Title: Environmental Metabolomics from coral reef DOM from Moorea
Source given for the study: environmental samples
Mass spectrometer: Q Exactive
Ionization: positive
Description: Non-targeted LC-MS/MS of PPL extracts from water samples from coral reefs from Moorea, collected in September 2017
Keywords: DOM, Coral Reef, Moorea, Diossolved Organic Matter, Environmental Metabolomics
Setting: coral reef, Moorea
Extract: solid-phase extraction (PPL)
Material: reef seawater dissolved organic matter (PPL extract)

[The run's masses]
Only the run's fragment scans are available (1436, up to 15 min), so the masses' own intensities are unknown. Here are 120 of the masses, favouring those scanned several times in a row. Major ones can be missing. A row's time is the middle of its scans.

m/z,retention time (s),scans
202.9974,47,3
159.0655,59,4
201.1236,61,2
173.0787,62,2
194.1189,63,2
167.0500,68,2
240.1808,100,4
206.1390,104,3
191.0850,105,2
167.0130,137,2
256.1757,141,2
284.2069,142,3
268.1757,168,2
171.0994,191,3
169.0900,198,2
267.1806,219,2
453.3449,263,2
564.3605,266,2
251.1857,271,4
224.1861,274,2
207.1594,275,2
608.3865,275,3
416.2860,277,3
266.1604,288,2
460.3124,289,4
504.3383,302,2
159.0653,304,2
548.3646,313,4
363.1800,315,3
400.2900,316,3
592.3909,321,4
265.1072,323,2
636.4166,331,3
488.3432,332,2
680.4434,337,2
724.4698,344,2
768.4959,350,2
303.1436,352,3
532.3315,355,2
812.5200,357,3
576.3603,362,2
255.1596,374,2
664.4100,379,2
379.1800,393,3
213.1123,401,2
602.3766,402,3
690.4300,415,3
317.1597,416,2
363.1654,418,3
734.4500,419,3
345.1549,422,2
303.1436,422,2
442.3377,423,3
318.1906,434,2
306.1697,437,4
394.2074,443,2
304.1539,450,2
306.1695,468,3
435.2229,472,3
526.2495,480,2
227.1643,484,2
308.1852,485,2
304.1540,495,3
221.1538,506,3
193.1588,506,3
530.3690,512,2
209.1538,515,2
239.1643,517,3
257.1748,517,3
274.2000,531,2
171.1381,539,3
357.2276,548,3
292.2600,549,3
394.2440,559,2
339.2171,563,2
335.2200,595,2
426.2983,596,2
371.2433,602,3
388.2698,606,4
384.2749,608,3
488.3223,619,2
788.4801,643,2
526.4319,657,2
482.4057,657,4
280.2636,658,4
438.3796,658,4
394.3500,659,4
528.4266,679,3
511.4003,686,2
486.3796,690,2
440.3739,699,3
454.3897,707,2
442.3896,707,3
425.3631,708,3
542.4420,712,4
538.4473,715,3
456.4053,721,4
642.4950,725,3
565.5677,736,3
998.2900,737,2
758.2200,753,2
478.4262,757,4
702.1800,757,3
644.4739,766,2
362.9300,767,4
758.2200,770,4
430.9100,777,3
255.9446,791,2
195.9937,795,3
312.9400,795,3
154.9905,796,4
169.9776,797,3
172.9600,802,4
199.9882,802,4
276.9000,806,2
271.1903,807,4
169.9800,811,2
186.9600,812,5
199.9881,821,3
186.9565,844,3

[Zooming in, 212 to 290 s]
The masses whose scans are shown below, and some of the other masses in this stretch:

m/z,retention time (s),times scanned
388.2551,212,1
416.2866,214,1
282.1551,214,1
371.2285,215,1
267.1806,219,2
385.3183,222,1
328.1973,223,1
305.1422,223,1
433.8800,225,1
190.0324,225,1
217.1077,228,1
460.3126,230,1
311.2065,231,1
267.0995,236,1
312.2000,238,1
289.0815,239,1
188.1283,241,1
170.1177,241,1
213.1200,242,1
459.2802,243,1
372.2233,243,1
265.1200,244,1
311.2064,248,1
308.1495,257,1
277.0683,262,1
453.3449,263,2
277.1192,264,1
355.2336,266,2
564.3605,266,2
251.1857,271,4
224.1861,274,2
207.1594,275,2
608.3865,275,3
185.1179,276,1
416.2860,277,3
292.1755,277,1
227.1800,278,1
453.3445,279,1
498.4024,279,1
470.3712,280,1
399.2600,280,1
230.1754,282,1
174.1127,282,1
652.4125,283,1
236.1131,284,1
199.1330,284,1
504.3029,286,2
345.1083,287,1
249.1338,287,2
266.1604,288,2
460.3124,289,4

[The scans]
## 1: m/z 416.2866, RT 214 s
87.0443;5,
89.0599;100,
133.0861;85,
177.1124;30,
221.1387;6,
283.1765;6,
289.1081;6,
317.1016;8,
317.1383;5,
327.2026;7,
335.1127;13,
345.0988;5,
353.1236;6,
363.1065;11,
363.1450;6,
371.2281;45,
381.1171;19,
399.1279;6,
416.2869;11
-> C18H42NO9+; most likely C18H38O9 as [M+NH4]+. No structure assigned. Estimated probability 0.96.
Annotated peaks: m/z 87.0443 C4H7O2+ | m/z 89.0599 C4H9O2+ | m/z 133.0861 C6H13O3+ | m/z 177.1124 C8H17O4+ | m/z 221.1387 C10H21O5+ | m/z 283.1765 C12H27O7+ | m/z 327.2026 C14H31O8+ | m/z 371.2281 C16H35O9+ | m/z 416.2869 C18H42NO9+ precursor

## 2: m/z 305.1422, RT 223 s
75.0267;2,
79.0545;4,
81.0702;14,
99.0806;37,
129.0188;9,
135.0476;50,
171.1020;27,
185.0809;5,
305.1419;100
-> Ranked ion formulas (unconfirmed): C14H25O5S+, score 0.90. The first would be C14H24O5S as [M+H]+. If C14H25O5S+: peaks explained: 185.0809 C9H13O4+, 171.1020 C9H15O3+, 135.0476 C5H11O2S+, 129.0188 C5H5O4+, 99.0806 C6H11O+, 81.0702 C6H9+, 79.0545 C6H7+. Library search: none.

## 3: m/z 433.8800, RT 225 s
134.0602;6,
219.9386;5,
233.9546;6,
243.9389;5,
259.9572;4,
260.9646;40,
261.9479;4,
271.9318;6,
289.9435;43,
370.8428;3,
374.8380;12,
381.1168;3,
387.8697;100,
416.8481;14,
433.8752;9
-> Reads as inorganic or metal-containing ion. Estimated probability 0.80.

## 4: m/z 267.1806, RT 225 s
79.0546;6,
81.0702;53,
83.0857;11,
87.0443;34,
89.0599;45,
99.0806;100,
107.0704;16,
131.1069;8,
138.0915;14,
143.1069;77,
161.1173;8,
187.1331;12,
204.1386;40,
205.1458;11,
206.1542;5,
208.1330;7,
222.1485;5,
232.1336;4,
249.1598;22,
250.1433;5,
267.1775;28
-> C12H27O6+; most likely C12H26O6 as [M+H]+. No structure assigned. Estimated probability 0.99.
Annotated peaks: m/z 79.0546 C6H7+ | m/z 81.0702 C6H9+ | m/z 83.0857 C6H11+ | m/z 87.0443 C4H7O2+ | m/z 89.0599 C4H9O2+ | m/z 99.0806 C6H11O+ | m/z 107.0704 C4H11O3+ | m/z 131.1069 C7H15O2+ | m/z 143.1069 C8H15O2+ | m/z 161.1173 C8H17O3+ | m/z 187.1331 C10H19O3+ | m/z 267.1775 C12H27O6+ precursor

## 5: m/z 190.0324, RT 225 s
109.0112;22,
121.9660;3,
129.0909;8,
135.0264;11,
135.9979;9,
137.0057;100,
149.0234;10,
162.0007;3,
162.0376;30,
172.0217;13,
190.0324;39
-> Composition C10H8NOS+; not identified further. Estimated probability 0.99.
Annotated peaks: m/z 109.0112 C6H5S+ | m/z 135.0264 C8H7S+ | m/z 137.0057 C7H5OS+ | m/z 162.0376 C9H8NS+ | m/z 172.0217 C10H6NS+ | m/z 190.0324 C10H8NOS+ precursor

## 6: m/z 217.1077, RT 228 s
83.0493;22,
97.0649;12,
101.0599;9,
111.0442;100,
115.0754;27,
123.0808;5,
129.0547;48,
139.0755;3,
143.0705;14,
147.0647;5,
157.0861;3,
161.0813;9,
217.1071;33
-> Composition C10H17O5+; not identified further. Estimated probability 0.94.
Annotated peaks: m/z 83.0493 C5H7O+ | m/z 97.0649 C6H9O+ | m/z 101.0599 C5H9O2+ | m/z 111.0442 C6H7O2+ | m/z 115.0754 C6H11O2+ | m/z 123.0808 C8H11O+ | m/z 129.0547 C6H9O3+ | m/z 143.0705 C7H11O3+ | m/z 147.0647 C6H11O4+ | m/z 161.0813 C7H13O4+ | m/z 217.1071 C10H17O5+ precursor

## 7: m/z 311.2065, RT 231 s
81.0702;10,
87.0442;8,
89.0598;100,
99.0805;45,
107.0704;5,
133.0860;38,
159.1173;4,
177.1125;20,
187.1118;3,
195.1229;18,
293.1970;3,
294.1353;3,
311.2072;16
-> C14H31O7+; most likely C14H30O7 as [M+H]+. No structure assigned. Estimated probability 0.98. Likely class: Organooxygen compounds.
Annotated peaks: m/z 81.0702 C6H9+ | m/z 87.0442 C4H7O2+ | m/z 89.0598 C4H9O2+ | m/z 99.0805 C6H11O+ | m/z 107.0704 C4H11O3+ | m/z 133.0860 C6H13O3+ | m/z 177.1125 C8H17O4+ | m/z 195.1229 C8H19O5+ | m/z 311.2072 C14H31O7+ precursor
Possible structures for C14H30O7 [M+H]+ (probability): CCC(CO)(CO)COCCOCCOCCOCCO: 0.49 | not listed: 0.51

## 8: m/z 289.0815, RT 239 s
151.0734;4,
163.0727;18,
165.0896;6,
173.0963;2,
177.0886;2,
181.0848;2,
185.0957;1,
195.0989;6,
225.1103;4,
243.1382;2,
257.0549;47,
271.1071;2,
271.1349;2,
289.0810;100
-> Tentative composition C10H19NaO6P+. Estimated probability 0.61.
Annotated peaks: m/z 151.0734 C7H12NaO2+ | m/z 163.0727 C8H12NaO2+ | m/z 165.0896 C8H14NaO2+ | m/z 177.0886 C9H14NaO2+ | m/z 195.0989 C9H16NaO3+ | m/z 257.0549 C9H15NaO5P+ | m/z 289.0810 C10H19NaO6P+ precursor

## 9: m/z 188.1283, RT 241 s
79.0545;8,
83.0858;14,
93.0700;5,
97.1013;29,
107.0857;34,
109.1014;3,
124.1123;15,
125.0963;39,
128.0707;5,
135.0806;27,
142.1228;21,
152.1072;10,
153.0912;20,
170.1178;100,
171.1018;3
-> Tentatively 9-amino-9-oxononanoic acid, NC(=O)CCCCCCCC(=O)O (C9H17NO3, [M+H]+). Estimated probability 0.53. Likely class: Fatty Acyls.
Annotated peaks: m/z 79.0545 C6H7+ | m/z 83.0858 C6H11+ | m/z 93.0700 C7H9+ | m/z 97.1013 C7H13+ | m/z 107.0857 C8H11+ | m/z 124.1123 C8H14N+ | m/z 125.0963 C8H13O+ | m/z 128.0707 C6H10NO2+ | m/z 135.0806 C9H11O+ | m/z 142.1228 C8H16NO+ | m/z 152.1072 C9H14NO+ | m/z 153.0912 C9H13O2+ | m/z 170.1178 C9H16NO2+
Possible structures for C9H17NO3 [M+H]+ (probability): 9-amino-9-oxononanoic acid, NC(=O)CCCCCCCC(=O)O: 0.53 | 8-amino-7-oxononanoic acid, CC(N)C(=O)CCCCCC(=O)O: 0.07 | 8-amino-2-methyl-8-oxooctanoic acid, CC(CCCCCC(N)=O)C(=O)O: 0.05 | not listed: 0.35

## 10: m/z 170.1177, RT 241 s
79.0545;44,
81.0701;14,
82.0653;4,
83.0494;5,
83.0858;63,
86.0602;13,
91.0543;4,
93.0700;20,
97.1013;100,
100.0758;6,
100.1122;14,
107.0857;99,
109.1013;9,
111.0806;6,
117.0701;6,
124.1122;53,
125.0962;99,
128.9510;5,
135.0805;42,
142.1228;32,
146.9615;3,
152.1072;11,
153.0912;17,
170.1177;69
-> Appears at about the same time as scan 9, and the two masses fit one molecule, C9H17NO3, as [M+H]+ there and [M+H-H2O]+ here. So this ion is probably C9H16NO2+.
Annotated peaks: m/z 79.0545 C6H7+ | m/z 81.0701 C6H9+ | m/z 83.0494 C5H7O+ | m/z 83.0858 C6H11+ | m/z 86.0602 C4H8NO+ | m/z 93.0700 C7H9+ | m/z 97.1013 C7H13+ | m/z 100.0758 C5H10NO+ | m/z 100.1122 C6H14N+ | m/z 107.0857 C8H11+ | m/z 109.1013 C8H13+ | m/z 111.0806 C7H11O+ | m/z 117.0701 C9H9+ | m/z 124.1122 C8H14N+ | m/z 125.0962 C8H13O+ | m/z 135.0805 C9H11O+ | m/z 142.1228 C8H16NO+ | m/z 152.1072 C9H14NO+ | m/z 153.0912 C9H13O2+ | m/z 170.1177 C9H16NO2+ precursor

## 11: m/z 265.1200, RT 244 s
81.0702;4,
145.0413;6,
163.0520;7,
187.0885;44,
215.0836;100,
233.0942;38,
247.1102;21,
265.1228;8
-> Tentative composition C11H22O5P+. Estimated probability 0.62.
Annotated peaks: m/z 163.0520 C6H12O3P+ | m/z 215.0836 C10H16O3P+ | m/z 233.0942 C10H18O4P+ | m/z 247.1102 C11H20O4P+ | m/z 265.1228 C11H22O5P+ precursor

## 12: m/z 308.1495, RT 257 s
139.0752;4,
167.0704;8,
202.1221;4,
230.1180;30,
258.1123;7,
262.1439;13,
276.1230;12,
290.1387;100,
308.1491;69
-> C16H22NO5+; most likely C16H21NO5 as [M+H]+. No structure assigned. Estimated probability 0.97.
Annotated peaks: m/z 139.0752 C8H11O2+ | m/z 167.0704 C9H11O3+ | m/z 230.1180 C14H16NO2+ | m/z 258.1123 C15H16NO3+ | m/z 262.1439 C15H20NO3+ | m/z 276.1230 C15H18NO4+ | m/z 290.1387 C16H20NO4+ | m/z 308.1491 C16H22NO5+ precursor

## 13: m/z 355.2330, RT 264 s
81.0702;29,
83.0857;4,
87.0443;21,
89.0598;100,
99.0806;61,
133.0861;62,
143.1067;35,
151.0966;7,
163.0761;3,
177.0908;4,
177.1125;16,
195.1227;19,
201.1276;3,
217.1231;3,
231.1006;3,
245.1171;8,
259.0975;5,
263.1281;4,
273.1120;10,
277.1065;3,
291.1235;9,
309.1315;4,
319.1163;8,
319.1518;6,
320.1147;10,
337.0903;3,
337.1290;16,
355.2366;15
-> C16H35O8+; most likely C16H34O8 as [M+H]+. No structure assigned. Estimated probability 0.96.
Annotated peaks: m/z 81.0702 C6H9+ | m/z 83.0857 C6H11+ | m/z 87.0443 C4H7O2+ | m/z 89.0598 C4H9O2+ | m/z 99.0806 C6H11O+ | m/z 133.0861 C6H13O3+ | m/z 143.1067 C8H15O2+ | m/z 151.0966 C6H15O4+ | m/z 177.0908 C11H13O2+ | m/z 177.1125 C8H17O4+ | m/z 195.1227 C8H19O5+ | m/z 355.2366 C16H35O8+ precursor

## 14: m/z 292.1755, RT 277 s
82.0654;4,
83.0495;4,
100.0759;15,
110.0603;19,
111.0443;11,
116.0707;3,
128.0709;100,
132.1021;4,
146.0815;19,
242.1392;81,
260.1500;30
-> Tentative composition C13H26NO6+. Estimated probability 0.80.
Annotated peaks: m/z 100.0759 C5H10NO+ | m/z 110.0603 C6H8NO+ | m/z 111.0443 C6H7O2+ | m/z 128.0709 C6H10NO2+ | m/z 132.1021 C6H14NO2+ | m/z 146.0815 C6H12NO3+ | m/z 242.1392 C12H20NO4+ | m/z 260.1500 C12H22NO5+

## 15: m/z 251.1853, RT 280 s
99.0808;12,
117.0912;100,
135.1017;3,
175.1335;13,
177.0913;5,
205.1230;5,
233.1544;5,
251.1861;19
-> C12H27O5+; most likely C12H26O5 as [M+H]+. No structure assigned. Estimated probability 0.97.
Annotated peaks: m/z 99.0808 C6H11O+ | m/z 117.0912 C6H13O2+ | m/z 175.1335 C9H19O3+ | m/z 251.1861 C12H27O5+ precursor

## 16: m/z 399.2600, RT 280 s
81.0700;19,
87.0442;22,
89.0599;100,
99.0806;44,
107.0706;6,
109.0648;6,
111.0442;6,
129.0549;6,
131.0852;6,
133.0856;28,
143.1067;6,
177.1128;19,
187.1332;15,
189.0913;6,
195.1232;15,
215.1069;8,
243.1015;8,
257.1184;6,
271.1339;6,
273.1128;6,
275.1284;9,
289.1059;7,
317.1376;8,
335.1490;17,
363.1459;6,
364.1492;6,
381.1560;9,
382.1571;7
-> C18H39O9+; most likely C18H38O9 as [M+H]+. No structure assigned. Estimated probability 0.93.
Annotated peaks: m/z 81.0700 C6H9+ | m/z 87.0442 C4H7O2+ | m/z 89.0599 C4H9O2+ | m/z 99.0806 C6H11O+ | m/z 107.0706 C4H11O3+ | m/z 109.0648 C7H9O+ | m/z 111.0442 C6H7O2+ | m/z 129.0549 C6H9O3+ | m/z 131.0852 C10H11+ | m/z 133.0856 C6H13O3+ | m/z 143.1067 C8H15O2+ | m/z 177.1128 C8H17O4+ | m/z 187.1332 C10H19O3+ | m/z 189.0913 C12H13O2+ | m/z 195.1232 C8H19O5+ | m/z 215.1069 C14H15O2+

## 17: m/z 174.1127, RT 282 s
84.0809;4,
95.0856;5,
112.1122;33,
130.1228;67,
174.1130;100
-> Composition C8H16NO3+; not identified further. May be an in-source fragment. Estimated probability 1.00.
Annotated peaks: m/z 84.0809 C5H10N+ | m/z 95.0856 C7H11+ | m/z 112.1122 C7H14N+ | m/z 130.1228 C7H16NO+ | m/z 174.1130 C8H16NO3+ precursor

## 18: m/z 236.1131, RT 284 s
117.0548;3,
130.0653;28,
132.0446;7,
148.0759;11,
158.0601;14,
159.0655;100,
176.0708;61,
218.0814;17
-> [M+NH4]+ of C9H14O6, probably triacetin, CC(=O)OCC(COC(C)=O)OC(C)=O. Some main peaks are unassigned, so the spectrum may be mixed.

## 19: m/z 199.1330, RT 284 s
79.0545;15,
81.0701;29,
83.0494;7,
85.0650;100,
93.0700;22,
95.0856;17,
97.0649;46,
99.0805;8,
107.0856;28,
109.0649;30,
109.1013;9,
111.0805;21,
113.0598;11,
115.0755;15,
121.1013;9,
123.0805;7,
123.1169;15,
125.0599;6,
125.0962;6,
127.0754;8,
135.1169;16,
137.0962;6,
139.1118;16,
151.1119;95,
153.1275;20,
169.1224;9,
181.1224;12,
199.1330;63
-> C11H19O3+; most likely C11H18O3 as [M+H]+. No structure assigned. Estimated probability 0.85.
Annotated peaks: m/z 79.0545 C6H7+ | m/z 81.0701 C6H9+ | m/z 83.0494 C5H7O+ | m/z 85.0650 C5H9O+ | m/z 93.0700 C7H9+ | m/z 95.0856 C7H11+ | m/z 97.0649 C6H9O+ | m/z 99.0805 C6H11O+ | m/z 107.0856 C8H11+ | m/z 109.0649 C7H9O+ | m/z 109.1013 C8H13+ | m/z 111.0805 C7H11O+ | m/z 113.0598 C6H9O2+ | m/z 115.0755 C6H11O2+ | m/z 121.1013 C9H13+ | m/z 123.0805 C8H11O+ | m/z 123.1169 C9H15+ | m/z 125.0599 C7H9O2+ | m/z 125.0962 C8H13O+ | m/z 127.0754 C7H11O2+ | m/z 135.1169 C10H15+ | m/z 137.0962 C9H13O+ | m/z 139.1118 C9H15O+ | m/z 151.1119 C10H15O+ | m/z 153.1275 C10H17O+ | m/z 169.1224 C10H17O2+ | m/z 181.1224 C11H17O2+ | m/z 199.1330 C11H19O3+ precursor

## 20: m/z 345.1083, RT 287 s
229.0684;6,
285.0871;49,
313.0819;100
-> C17H17N2O6+; most likely C17H16N2O6 as [M+H]+. No structure assigned. Estimated probability 0.87.
Annotated peaks: m/z 285.0871 C15H13N2O4+ | m/z 313.0819 C16H13N2O5+

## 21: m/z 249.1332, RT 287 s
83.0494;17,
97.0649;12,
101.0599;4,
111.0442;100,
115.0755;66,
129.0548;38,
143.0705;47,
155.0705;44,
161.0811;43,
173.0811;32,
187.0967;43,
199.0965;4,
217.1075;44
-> C11H21O6+; most likely C11H20O6 as [M+H]+. No structure assigned. Estimated probability 0.99.
Annotated peaks: m/z 83.0494 C5H7O+ | m/z 97.0649 C6H9O+ | m/z 111.0442 C6H7O2+ | m/z 115.0755 C6H11O2+ | m/z 129.0548 C6H9O3+ | m/z 143.0705 C7H11O3+ | m/z 155.0705 C8H11O3+ | m/z 161.0811 C7H13O4+ | m/z 173.0811 C8H13O4+ | m/z 187.0967 C9H15O4+ | m/z 199.0965 C10H15O4+ | m/z 217.1075 C10H17O5+
Possible structures for C11H20O6 [M+H]+ (probability): 6-O-[2-(2-hydroxyethoxy)ethyl] 1-O-methyl hexanedioate, COC(=O)CCCCC(=O)OCCOCCO (in silico): 0.13 | O=C(O)CCCCCC(=O)OCCOCCO (in silico): 0.04 | not listed: 0.83

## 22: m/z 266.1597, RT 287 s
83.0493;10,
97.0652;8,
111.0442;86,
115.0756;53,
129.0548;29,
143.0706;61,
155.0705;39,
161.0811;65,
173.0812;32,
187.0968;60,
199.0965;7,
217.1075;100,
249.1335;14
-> Comes out with scan 21, and the two masses fit one molecule, C11H20O6, as [M+H]+ there and [M+NH4]+ here. That would make the ion C11H24NO6+.
Annotated peaks: m/z 83.0493 C5H7O+ | m/z 97.0652 C6H9O+ | m/z 111.0442 C6H7O2+ | m/z 115.0756 C6H11O2+ | m/z 129.0548 C6H9O3+ | m/z 143.0706 C7H11O3+ | m/z 155.0705 C8H11O3+ | m/z 161.0811 C7H13O4+ | m/z 173.0812 C8H13O4+ | m/z 187.0968 C9H15O4+ | m/z 199.0965 C10H15O4+ | m/z 217.1075 C10H17O5+ | m/z 249.1335 C11H21O6+
Possible structures for C11H20O6 [M+NH4]+ (probability): 6-O-[2-(2-hydroxyethoxy)ethyl] 1-O-methyl hexanedioate, COC(=O)CCCCC(=O)OCCOCCO (in silico): 0.15 | O=C(O)CCCCCC(=O)OCCOCCO (in silico): 0.03 | not listed: 0.82

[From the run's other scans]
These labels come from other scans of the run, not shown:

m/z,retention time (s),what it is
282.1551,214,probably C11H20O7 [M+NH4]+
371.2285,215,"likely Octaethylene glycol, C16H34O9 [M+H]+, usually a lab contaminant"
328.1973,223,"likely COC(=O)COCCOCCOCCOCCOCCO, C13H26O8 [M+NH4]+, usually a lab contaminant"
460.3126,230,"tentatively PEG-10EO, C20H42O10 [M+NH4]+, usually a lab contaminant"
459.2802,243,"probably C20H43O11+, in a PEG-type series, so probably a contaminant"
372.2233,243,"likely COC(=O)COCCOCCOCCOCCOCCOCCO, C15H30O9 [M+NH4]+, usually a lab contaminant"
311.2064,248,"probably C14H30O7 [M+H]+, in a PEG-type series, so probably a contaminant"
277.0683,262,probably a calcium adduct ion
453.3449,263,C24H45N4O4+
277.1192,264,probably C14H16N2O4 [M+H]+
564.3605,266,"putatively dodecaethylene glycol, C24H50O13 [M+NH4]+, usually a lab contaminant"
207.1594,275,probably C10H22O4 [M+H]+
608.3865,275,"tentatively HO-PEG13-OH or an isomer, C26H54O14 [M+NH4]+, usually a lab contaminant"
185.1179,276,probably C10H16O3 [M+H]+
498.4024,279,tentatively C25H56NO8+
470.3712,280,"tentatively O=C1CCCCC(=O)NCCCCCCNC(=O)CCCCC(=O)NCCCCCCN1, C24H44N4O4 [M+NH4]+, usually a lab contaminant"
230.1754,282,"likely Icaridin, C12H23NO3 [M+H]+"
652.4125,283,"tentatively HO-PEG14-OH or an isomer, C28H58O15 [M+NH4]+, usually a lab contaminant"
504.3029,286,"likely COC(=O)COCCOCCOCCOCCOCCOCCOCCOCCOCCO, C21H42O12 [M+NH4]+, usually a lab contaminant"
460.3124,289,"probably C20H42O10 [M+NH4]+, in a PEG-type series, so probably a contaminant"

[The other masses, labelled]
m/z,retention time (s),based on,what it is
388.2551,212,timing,"probably [M+NH4]+ of the molecule that gives 371.2285 (likely Octaethylene glycol), usually a lab contaminant"
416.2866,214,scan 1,"probably C18H38O9 [M+NH4]+, in a PEG-type series, so probably a contaminant"
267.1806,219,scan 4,"probably C12H26O6 [M+H]+, in a PEG-type series, so probably a contaminant"
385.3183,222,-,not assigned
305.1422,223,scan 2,not assigned
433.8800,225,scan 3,probably an inorganic or metal-containing ion
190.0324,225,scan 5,C10H8NOS+
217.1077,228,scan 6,C10H17O5+
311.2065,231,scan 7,"probably C14H30O7 [M+H]+, in a PEG-type series, so probably a contaminant"
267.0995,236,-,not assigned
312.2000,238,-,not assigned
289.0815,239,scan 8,tentatively C10H19NaO6P+
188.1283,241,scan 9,"tentatively 9-amino-9-oxononanoic acid, C9H17NO3 [M+H]+"
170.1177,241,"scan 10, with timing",probably [M+H-H2O]+ of the molecule that gives 188.1283 (tentatively 9-amino-9-oxononanoic acid)
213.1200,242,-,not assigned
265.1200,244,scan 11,tentatively C11H22O5P+
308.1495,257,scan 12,probably C16H21NO5 [M+H]+
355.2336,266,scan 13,"probably C16H34O8 [M+H]+, in a PEG-type series, so probably a contaminant"
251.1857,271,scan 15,probably C12H26O5 [M+H]+
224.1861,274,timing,probably [M+NH4]+ of the molecule that gives 207.1594 (C10H22O4)
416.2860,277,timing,"probably [M+NH4]+ of the molecule that gives 399.2600 (C18H38O9), in a PEG-type series, so probably a contaminant"
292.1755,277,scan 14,tentatively C13H26NO6+
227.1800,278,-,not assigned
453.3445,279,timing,"probably [M+H]+ of the molecule that gives 470.3712 (tentatively O=C1CCCCC(=O)NCCCCCCNC(=O)CCCCC(=O)NCCCCCCN1), usually a lab contaminant"
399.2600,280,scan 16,"probably C18H38O9 [M+H]+, in a PEG-type series, so probably a contaminant"
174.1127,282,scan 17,C8H16NO3+
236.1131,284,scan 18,"likely triacetin, C9H14O6 [M+NH4]+ (the spectrum may be mixed)"
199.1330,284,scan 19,probably C11H18O3 [M+H]+
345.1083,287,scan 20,probably C17H16N2O6 [M+H]+
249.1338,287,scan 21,probably C11H20O6 [M+H]+
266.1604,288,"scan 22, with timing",probably [M+NH4]+ of the molecule that gives 249.1338 (C11H20O6)

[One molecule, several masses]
- At 215 s, 2 masses probably come from one molecule, likely Octaethylene glycol (C16H34O9), usually a lab contaminant: 371.2285 [M+H]+ and 388.2551 [M+NH4]+.
- At 241 s, 2 masses probably come from one molecule, tentatively 9-amino-9-oxononanoic acid (C9H17NO3): 188.1283 [M+H]+ and 170.1177 [M+H-H2O]+.
- At 275 s, 2 masses probably come from one molecule, C10H22O4: 207.1594 [M+H]+ and 224.1861 [M+NH4]+.
- At 280 s, 2 masses probably come from one molecule, tentatively O=C1CCCCC(=O)NCCCCCCNC(=O)CCCCC(=O)NCCCCCCN1 (C24H44N4O4), usually a lab contaminant: 470.3712 [M+NH4]+ and 453.3445 [M+H]+.
- At 280 s, 2 masses probably come from one molecule, C18H38O9, in a PEG-type series, so probably a contaminant: 399.2600 [M+H]+ and 416.2860 [M+NH4]+.
- At 287 s, 2 masses probably come from one molecule, C11H20O6: 249.1338 [M+H]+ and 266.1604 [M+NH4]+.